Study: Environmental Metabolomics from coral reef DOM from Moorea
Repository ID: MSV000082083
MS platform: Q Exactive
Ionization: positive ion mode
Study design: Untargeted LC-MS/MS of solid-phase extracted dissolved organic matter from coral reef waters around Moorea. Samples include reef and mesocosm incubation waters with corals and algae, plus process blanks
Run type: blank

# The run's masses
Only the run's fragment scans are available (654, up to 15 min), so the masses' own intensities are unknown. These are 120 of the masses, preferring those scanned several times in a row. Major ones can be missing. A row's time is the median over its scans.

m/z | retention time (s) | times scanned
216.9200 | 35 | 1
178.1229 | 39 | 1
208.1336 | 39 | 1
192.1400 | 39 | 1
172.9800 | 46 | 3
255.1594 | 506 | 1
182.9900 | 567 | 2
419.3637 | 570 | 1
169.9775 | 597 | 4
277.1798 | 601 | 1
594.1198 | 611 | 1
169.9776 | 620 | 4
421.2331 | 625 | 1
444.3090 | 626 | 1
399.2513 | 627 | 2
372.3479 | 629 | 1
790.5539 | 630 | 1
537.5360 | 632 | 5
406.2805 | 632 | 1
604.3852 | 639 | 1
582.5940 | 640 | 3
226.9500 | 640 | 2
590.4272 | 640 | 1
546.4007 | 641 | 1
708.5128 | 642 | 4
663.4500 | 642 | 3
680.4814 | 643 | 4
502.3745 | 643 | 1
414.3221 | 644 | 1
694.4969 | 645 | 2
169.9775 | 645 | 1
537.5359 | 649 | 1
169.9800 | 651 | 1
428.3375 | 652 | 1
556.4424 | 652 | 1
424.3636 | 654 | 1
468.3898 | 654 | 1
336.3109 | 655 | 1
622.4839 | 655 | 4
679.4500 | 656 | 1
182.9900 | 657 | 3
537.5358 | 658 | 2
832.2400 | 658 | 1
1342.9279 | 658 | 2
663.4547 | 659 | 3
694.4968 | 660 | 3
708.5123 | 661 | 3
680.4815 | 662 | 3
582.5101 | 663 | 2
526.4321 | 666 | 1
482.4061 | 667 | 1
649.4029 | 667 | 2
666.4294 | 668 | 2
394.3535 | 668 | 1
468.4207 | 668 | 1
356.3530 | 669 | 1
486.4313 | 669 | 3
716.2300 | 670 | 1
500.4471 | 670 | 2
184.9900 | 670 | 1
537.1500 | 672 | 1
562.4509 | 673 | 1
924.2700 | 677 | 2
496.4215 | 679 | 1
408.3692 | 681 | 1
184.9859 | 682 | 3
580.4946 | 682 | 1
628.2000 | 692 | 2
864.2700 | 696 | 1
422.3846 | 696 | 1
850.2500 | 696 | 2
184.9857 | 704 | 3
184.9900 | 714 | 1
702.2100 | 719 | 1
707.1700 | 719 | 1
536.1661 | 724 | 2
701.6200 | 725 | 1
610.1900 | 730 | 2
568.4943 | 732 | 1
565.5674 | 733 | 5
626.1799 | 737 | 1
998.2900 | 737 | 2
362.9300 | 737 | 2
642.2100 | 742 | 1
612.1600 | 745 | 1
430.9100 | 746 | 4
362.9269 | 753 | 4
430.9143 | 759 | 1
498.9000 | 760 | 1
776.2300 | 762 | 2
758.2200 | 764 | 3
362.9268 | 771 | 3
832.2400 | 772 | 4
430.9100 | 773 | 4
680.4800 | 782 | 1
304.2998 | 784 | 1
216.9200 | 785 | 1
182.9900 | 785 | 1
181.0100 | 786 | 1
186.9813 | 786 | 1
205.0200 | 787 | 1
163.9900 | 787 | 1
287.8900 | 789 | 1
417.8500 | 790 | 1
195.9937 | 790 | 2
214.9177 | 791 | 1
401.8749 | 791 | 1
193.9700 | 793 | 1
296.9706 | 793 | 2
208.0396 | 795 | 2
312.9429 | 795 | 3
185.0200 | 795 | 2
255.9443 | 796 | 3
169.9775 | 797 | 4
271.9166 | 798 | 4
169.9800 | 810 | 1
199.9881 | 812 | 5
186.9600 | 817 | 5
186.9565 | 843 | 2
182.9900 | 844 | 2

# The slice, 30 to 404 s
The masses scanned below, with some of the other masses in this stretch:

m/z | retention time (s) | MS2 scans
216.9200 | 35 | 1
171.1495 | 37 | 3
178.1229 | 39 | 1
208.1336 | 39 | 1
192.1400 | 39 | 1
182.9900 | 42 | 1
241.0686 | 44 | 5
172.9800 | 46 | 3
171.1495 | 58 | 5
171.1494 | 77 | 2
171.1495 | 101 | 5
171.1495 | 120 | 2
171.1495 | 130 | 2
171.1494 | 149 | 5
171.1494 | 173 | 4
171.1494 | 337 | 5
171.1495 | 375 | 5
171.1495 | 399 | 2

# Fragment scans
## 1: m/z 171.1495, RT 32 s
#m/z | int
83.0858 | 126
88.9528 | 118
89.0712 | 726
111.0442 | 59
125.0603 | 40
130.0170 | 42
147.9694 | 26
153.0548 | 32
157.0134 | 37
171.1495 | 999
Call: Ion C9H19N2O+, likely [M+H]+ of C9H18N2O; structure open.
Peak assignments:
- 83.0858 C6H11+ (C3H8N2O lost)
- 89.0712 C3H9N2O+ (C6H10 lost)
- 171.1495 precursor

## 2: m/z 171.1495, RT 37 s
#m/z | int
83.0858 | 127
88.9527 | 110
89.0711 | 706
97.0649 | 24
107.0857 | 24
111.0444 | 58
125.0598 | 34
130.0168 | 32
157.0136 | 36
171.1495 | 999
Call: Ion C9H19N2O+, likely [M+H]+ of C9H18N2O; structure open.
Peak assignments:
- 83.0858 C6H11+ (C3H8N2O lost)
- 89.0711 C3H9N2O+ (C6H10 lost)
- 171.1495 precursor

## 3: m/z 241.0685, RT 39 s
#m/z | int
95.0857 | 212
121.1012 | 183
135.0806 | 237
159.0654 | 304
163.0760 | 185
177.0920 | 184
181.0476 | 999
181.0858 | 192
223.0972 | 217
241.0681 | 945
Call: The ion is C9H14NaO6+.
Structure candidates for C9H14O6 [M+Na]+, most likely first:
- triacetin, CC(=O)OCC(COC(C)=O)OC(C)=O 36%
- dimethyl 3-acetyloxypentanedioate, COC(=O)CC(CC(=O)OC)OC(C)=O 6%
- 3-acetyloxy-2-(acetyloxymethyl)-2-methylpropanoic acid, CC(=O)OCC(C)(COC(C)=O)C(=O)O 5%
- not listed 53%
Peak assignments:
- 95.0857 C7H11+
- 159.0654 C7H11O4+ (C2H3NaO2 lost)
- 181.0476 C7H10NaO4+ (C2H4O2 lost)
- 241.0681 precursor

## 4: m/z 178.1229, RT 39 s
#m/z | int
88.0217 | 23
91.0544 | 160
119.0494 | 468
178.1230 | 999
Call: The ion is C11H16NO+.
Structure candidates for C11H16NO [M]+, most likely first:
- trimethyl(phenacyl)azanium, C[N+](C)(C)CC(=O)c1ccccc1 51%
- not listed 49%
Peak assignments:
- 91.0544 C7H7+ (C4H9NO lost)
- 119.0494 C8H7O+ (C3H9N lost)
- 178.1230 precursor

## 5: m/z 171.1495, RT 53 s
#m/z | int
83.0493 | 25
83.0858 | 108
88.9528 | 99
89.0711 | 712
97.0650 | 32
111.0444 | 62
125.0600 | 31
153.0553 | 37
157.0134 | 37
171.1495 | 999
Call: Ion C9H19N2O+, likely [M+H]+ of C9H18N2O; structure open.
Peak assignments:
- 83.0858 C6H11+ (C3H8N2O lost)
- 89.0711 C3H9N2O+ (C6H10 lost)
- 97.0650 C6H9O+ (C3H10N2 lost)
- 171.1495 precursor

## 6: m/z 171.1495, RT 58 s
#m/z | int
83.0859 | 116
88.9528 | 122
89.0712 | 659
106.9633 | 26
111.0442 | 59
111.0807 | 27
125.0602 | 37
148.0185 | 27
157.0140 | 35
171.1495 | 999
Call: Ion C9H19N2O+, likely [M+H]+ of C9H18N2O; structure open.
Peak assignments:
- 83.0859 C6H11+ (C3H8N2O lost)
- 89.0712 C3H9N2O+ (C6H10 lost)
- 111.0807 C7H11O+ (C2H8N2 lost)
- 171.1495 precursor

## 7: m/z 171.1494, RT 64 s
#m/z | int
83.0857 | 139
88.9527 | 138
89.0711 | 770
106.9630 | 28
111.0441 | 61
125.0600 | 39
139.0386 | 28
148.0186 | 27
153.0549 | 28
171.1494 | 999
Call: Ion C9H19N2O+, likely [M+H]+ of C9H18N2O; structure open.
Peak assignments:
- 83.0857 C6H11+ (C3H8N2O lost)
- 89.0711 C3H9N2O+ (C6H10 lost)
- 171.1494 precursor

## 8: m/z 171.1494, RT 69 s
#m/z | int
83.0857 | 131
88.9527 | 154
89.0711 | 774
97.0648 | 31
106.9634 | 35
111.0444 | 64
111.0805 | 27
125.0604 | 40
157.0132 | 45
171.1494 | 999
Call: Ion C9H19N2O+, likely [M+H]+ of C9H18N2O; structure open.
Peak assignments:
- 83.0857 C6H11+ (C3H8N2O lost)
- 89.0711 C3H9N2O+ (C6H10 lost)
- 171.1494 precursor

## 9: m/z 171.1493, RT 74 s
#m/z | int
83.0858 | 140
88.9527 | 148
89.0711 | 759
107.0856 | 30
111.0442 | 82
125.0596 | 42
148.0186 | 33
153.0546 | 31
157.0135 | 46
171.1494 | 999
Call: Ion C9H19N2O+, likely [M+H]+ of C9H18N2O; structure open.
Peak assignments:
- 83.0858 C6H11+ (C3H8N2O lost)
- 89.0711 C3H9N2O+ (C6H10 lost)
- 171.1494 precursor

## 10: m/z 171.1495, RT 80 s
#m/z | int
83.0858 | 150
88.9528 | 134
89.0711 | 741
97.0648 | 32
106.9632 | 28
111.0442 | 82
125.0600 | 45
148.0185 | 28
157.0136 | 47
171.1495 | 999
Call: Ion C9H19N2O+, likely [M+H]+ of C9H18N2O; structure open.
Peak assignments:
- 83.0858 C6H11+ (C3H8N2O lost)
- 89.0711 C3H9N2O+ (C6H10 lost)
- 97.0648 C6H9O+ (C3H10N2 lost)
- 171.1495 precursor

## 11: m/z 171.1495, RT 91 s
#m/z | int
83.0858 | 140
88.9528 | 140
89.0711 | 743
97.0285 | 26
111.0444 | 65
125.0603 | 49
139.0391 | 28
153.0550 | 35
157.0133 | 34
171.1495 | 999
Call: Ion C9H19N2O+, likely [M+H]+ of C9H18N2O; structure open.
Peak assignments:
- 83.0858 C6H11+ (C3H8N2O lost)
- 89.0711 C3H9N2O+ (C6H10 lost)
- 171.1495 precursor

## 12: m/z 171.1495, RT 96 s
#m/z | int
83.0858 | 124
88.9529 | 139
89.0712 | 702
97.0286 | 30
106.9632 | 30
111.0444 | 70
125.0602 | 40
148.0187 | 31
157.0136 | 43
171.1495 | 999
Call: Ion C9H19N2O+, likely [M+H]+ of C9H18N2O; structure open.
Peak assignments:
- 83.0858 C6H11+ (C3H8N2O lost)
- 89.0712 C3H9N2O+ (C6H10 lost)
- 171.1495 precursor

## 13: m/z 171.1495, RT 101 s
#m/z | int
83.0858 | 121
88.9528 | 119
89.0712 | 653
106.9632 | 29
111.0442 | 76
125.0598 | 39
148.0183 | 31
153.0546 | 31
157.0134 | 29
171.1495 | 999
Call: Ion C9H19N2O+, likely [M+H]+ of C9H18N2O; structure open.
Peak assignments:
- 83.0858 C6H11+ (C3H8N2O lost)
- 89.0712 C3H9N2O+ (C6H10 lost)
- 171.1495 precursor

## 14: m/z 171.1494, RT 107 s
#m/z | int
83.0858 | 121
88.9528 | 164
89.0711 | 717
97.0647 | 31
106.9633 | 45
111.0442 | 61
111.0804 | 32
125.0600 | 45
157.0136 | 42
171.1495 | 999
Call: Ion C9H19N2O+, likely [M+H]+ of C9H18N2O; structure open.
Peak assignments:
- 83.0858 C6H11+ (C3H8N2O lost)
- 89.0711 C3H9N2O+ (C6H10 lost)
- 97.0647 C6H9O+ (C3H10N2 lost)
- 111.0804 C7H11O+ (C2H8N2 lost)
- 171.1495 precursor

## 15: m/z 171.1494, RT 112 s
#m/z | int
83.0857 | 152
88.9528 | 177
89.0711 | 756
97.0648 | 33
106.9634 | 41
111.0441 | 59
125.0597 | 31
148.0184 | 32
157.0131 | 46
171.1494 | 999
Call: Ion C9H19N2O+, likely [M+H]+ of C9H18N2O; structure open.
Peak assignments:
- 83.0857 C6H11+ (C3H8N2O lost)
- 89.0711 C3H9N2O+ (C6H10 lost)
- 97.0648 C6H9O+ (C3H10N2 lost)
- 171.1494 precursor

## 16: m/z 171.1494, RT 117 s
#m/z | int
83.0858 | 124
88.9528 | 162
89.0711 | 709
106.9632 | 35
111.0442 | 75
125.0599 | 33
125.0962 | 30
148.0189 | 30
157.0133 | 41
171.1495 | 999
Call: Ion C9H19N2O+, likely [M+H]+ of C9H18N2O; structure open.
Peak assignments:
- 83.0858 C6H11+ (C3H8N2O lost)
- 89.0711 C3H9N2O+ (C6H10 lost)
- 125.0962 C8H13O+ (CH6N2 lost)
- 171.1495 precursor

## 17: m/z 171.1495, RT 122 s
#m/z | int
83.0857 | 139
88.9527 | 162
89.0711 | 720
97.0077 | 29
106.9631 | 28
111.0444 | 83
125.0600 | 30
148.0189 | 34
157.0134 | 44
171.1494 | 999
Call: Ion C9H19N2O+, likely [M+H]+ of C9H18N2O; structure open.
Peak assignments:
- 83.0857 C6H11+ (C3H8N2O lost)
- 89.0711 C3H9N2O+ (C6H10 lost)
- 171.1494 precursor

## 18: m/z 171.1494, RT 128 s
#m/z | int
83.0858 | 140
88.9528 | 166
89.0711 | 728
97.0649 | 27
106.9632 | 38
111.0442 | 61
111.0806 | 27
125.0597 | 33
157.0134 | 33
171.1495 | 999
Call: Ion C9H19N2O+, likely [M+H]+ of C9H18N2O; structure open.
Peak assignments:
- 83.0858 C6H11+ (C3H8N2O lost)
- 89.0711 C3H9N2O+ (C6H10 lost)
- 171.1495 precursor

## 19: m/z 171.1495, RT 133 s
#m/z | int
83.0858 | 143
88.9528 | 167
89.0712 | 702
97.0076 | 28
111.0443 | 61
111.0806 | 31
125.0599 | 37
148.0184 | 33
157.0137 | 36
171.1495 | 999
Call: Ion C9H19N2O+, likely [M+H]+ of C9H18N2O; structure open.
Peak assignments:
- 83.0858 C6H11+ (C3H8N2O lost)
- 89.0712 C3H9N2O+ (C6H10 lost)
- 111.0806 C7H11O+ (C2H8N2 lost)
- 171.1495 precursor

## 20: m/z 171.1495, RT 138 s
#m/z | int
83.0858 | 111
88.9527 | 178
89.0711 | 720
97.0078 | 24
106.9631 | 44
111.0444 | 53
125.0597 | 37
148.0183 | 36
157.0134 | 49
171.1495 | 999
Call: Ion C9H19N2O+, likely [M+H]+ of C9H18N2O; structure open.
Peak assignments:
- 83.0858 C6H11+ (C3H8N2O lost)
- 89.0711 C3H9N2O+ (C6H10 lost)
- 171.1495 precursor

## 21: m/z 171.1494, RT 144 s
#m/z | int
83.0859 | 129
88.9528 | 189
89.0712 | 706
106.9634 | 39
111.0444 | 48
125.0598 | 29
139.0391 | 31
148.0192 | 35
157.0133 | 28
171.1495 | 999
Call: Ion C9H19N2O+, likely [M+H]+ of C9H18N2O; structure open.
Peak assignments:
- 83.0859 C6H11+ (C3H8N2O lost)
- 89.0712 C3H9N2O+ (C6H10 lost)
- 171.1495 precursor

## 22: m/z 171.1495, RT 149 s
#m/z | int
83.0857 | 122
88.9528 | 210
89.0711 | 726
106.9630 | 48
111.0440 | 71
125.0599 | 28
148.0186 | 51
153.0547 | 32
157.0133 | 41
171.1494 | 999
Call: Ion C9H19N2O+, likely [M+H]+ of C9H18N2O; structure open.
Peak assignments:
- 83.0857 C6H11+ (C3H8N2O lost)
- 89.0711 C3H9N2O+ (C6H10 lost)
- 171.1494 precursor

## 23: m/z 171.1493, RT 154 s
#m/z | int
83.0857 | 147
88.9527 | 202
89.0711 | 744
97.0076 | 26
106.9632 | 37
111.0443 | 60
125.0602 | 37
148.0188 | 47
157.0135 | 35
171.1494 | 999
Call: Ion C9H19N2O+, likely [M+H]+ of C9H18N2O; structure open.
Peak assignments:
- 83.0857 C6H11+ (C3H8N2O lost)
- 89.0711 C3H9N2O+ (C6H10 lost)
- 171.1494 precursor

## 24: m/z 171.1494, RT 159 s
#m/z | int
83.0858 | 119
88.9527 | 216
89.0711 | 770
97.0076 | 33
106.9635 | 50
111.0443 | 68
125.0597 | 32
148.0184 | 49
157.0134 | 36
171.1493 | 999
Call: Ion C9H19N2O+, likely [M+H]+ of C9H18N2O; structure open.
Peak assignments:
- 83.0858 C6H11+ (C3H8N2O lost)
- 89.0711 C3H9N2O+ (C6H10 lost)
- 171.1493 precursor

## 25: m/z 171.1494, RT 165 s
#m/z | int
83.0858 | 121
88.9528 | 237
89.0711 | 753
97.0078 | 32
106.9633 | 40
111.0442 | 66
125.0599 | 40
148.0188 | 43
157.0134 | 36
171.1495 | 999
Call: Ion C9H19N2O+, likely [M+H]+ of C9H18N2O; structure open.
Peak assignments:
- 83.0858 C6H11+ (C3H8N2O lost)
- 89.0711 C3H9N2O+ (C6H10 lost)
- 171.1495 precursor

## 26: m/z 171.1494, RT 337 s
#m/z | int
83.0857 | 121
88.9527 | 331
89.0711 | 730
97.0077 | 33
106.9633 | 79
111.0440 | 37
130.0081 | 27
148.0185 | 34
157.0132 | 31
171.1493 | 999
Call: Ion C9H19N2O+, likely [M+H]+ of C9H18N2O; structure open.
Peak assignments:
- 83.0857 C6H11+ (C3H8N2O lost)
- 89.0711 C3H9N2O+ (C6H10 lost)
- 171.1493 precursor

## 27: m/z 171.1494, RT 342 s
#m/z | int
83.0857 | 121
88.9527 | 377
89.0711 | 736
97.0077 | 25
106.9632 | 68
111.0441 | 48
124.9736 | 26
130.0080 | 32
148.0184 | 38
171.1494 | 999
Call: Ion C9H19N2O+, likely [M+H]+ of C9H18N2O; structure open.
Peak assignments:
- 83.0857 C6H11+ (C3H8N2O lost)
- 89.0711 C3H9N2O+ (C6H10 lost)
- 171.1494 precursor

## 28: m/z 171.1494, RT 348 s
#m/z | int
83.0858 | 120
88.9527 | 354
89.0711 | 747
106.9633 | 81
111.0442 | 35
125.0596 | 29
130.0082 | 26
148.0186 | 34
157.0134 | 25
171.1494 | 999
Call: Ion C9H19N2O+, likely [M+H]+ of C9H18N2O; structure open.
Peak assignments:
- 83.0858 C6H11+ (C3H8N2O lost)
- 89.0711 C3H9N2O+ (C6H10 lost)
- 171.1494 precursor

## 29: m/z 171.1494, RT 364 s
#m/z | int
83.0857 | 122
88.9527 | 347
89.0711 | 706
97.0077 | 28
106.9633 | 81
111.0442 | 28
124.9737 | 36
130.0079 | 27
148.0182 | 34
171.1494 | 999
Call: Ion C9H19N2O+, likely [M+H]+ of C9H18N2O; structure open.
Peak assignments:
- 83.0857 C6H11+ (C3H8N2O lost)
- 89.0711 C3H9N2O+ (C6H10 lost)
- 171.1494 precursor

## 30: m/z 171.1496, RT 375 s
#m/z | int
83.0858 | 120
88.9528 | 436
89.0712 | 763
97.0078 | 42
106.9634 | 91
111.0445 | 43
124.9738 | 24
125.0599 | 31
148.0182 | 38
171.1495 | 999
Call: Ion C9H19N2O+, likely [M+H]+ of C9H18N2O; structure open.
Peak assignments:
- 83.0858 C6H11+ (C3H8N2O lost)
- 89.0712 C3H9N2O+ (C6H10 lost)
- 171.1495 precursor

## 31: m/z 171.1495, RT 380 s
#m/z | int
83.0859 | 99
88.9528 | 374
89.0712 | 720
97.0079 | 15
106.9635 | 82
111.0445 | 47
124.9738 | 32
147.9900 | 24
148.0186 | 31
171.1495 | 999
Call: Ion C9H19N2O+, likely [M+H]+ of C9H18N2O; structure open.
Peak assignments:
- 83.0859 C6H11+ (C3H8N2O lost)
- 89.0712 C3H9N2O+ (C6H10 lost)
- 171.1495 precursor

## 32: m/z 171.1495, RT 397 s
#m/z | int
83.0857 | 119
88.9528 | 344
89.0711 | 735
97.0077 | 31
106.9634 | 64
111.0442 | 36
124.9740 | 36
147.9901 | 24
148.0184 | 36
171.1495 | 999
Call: Ion C9H19N2O+, likely [M+H]+ of C9H18N2O; structure open.
Peak assignments:
- 83.0857 C6H11+ (C3H8N2O lost)
- 89.0711 C3H9N2O+ (C6H10 lost)
- 171.1495 precursor

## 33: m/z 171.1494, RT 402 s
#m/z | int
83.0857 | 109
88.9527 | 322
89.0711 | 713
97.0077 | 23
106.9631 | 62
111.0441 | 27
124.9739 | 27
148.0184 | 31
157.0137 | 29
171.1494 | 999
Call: Ion C9H19N2O+, likely [M+H]+ of C9H18N2O; structure open.
Peak assignments:
- 83.0857 C6H11+ (C3H8N2O lost)
- 89.0711 C3H9N2O+ (C6H10 lost)
- 171.1494 precursor

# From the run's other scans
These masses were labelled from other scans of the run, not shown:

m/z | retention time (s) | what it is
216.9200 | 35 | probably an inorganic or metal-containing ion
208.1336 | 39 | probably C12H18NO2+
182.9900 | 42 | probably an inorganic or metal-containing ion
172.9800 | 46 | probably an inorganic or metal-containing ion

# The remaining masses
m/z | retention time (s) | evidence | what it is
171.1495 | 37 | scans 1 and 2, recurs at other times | probably C9H18N2O [M+H]+ (perhaps background, or a peak's tail)
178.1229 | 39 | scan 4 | C11H16NO+
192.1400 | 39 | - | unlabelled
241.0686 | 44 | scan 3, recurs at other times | C9H14NaO6+ (perhaps background, or a peak's tail)
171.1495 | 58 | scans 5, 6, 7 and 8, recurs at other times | probably C9H18N2O [M+H]+ (perhaps background, or a peak's tail)
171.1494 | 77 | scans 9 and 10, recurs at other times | probably C9H18N2O [M+H]+ (perhaps background, or a peak's tail)
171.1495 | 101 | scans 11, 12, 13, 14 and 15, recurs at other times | probably C9H18N2O [M+H]+ (perhaps background, or a peak's tail)
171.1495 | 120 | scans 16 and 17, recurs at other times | probably C9H18N2O [M+H]+ (perhaps background, or a peak's tail)
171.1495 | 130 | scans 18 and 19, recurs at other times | probably C9H18N2O [M+H]+ (perhaps background, or a peak's tail)
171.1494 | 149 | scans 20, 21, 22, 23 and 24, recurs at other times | probably C9H18N2O [M+H]+ (perhaps background, or a peak's tail)
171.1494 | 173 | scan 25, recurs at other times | probably C9H18N2O [M+H]+ (perhaps background, or a peak's tail)
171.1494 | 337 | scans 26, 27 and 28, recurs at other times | probably C9H18N2O [M+H]+ (perhaps background, or a peak's tail)
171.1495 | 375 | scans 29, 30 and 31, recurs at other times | probably C9H18N2O [M+H]+ (perhaps background, or a peak's tail)
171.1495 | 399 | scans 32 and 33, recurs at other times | probably C9H18N2O [M+H]+ (perhaps background, or a peak's tail)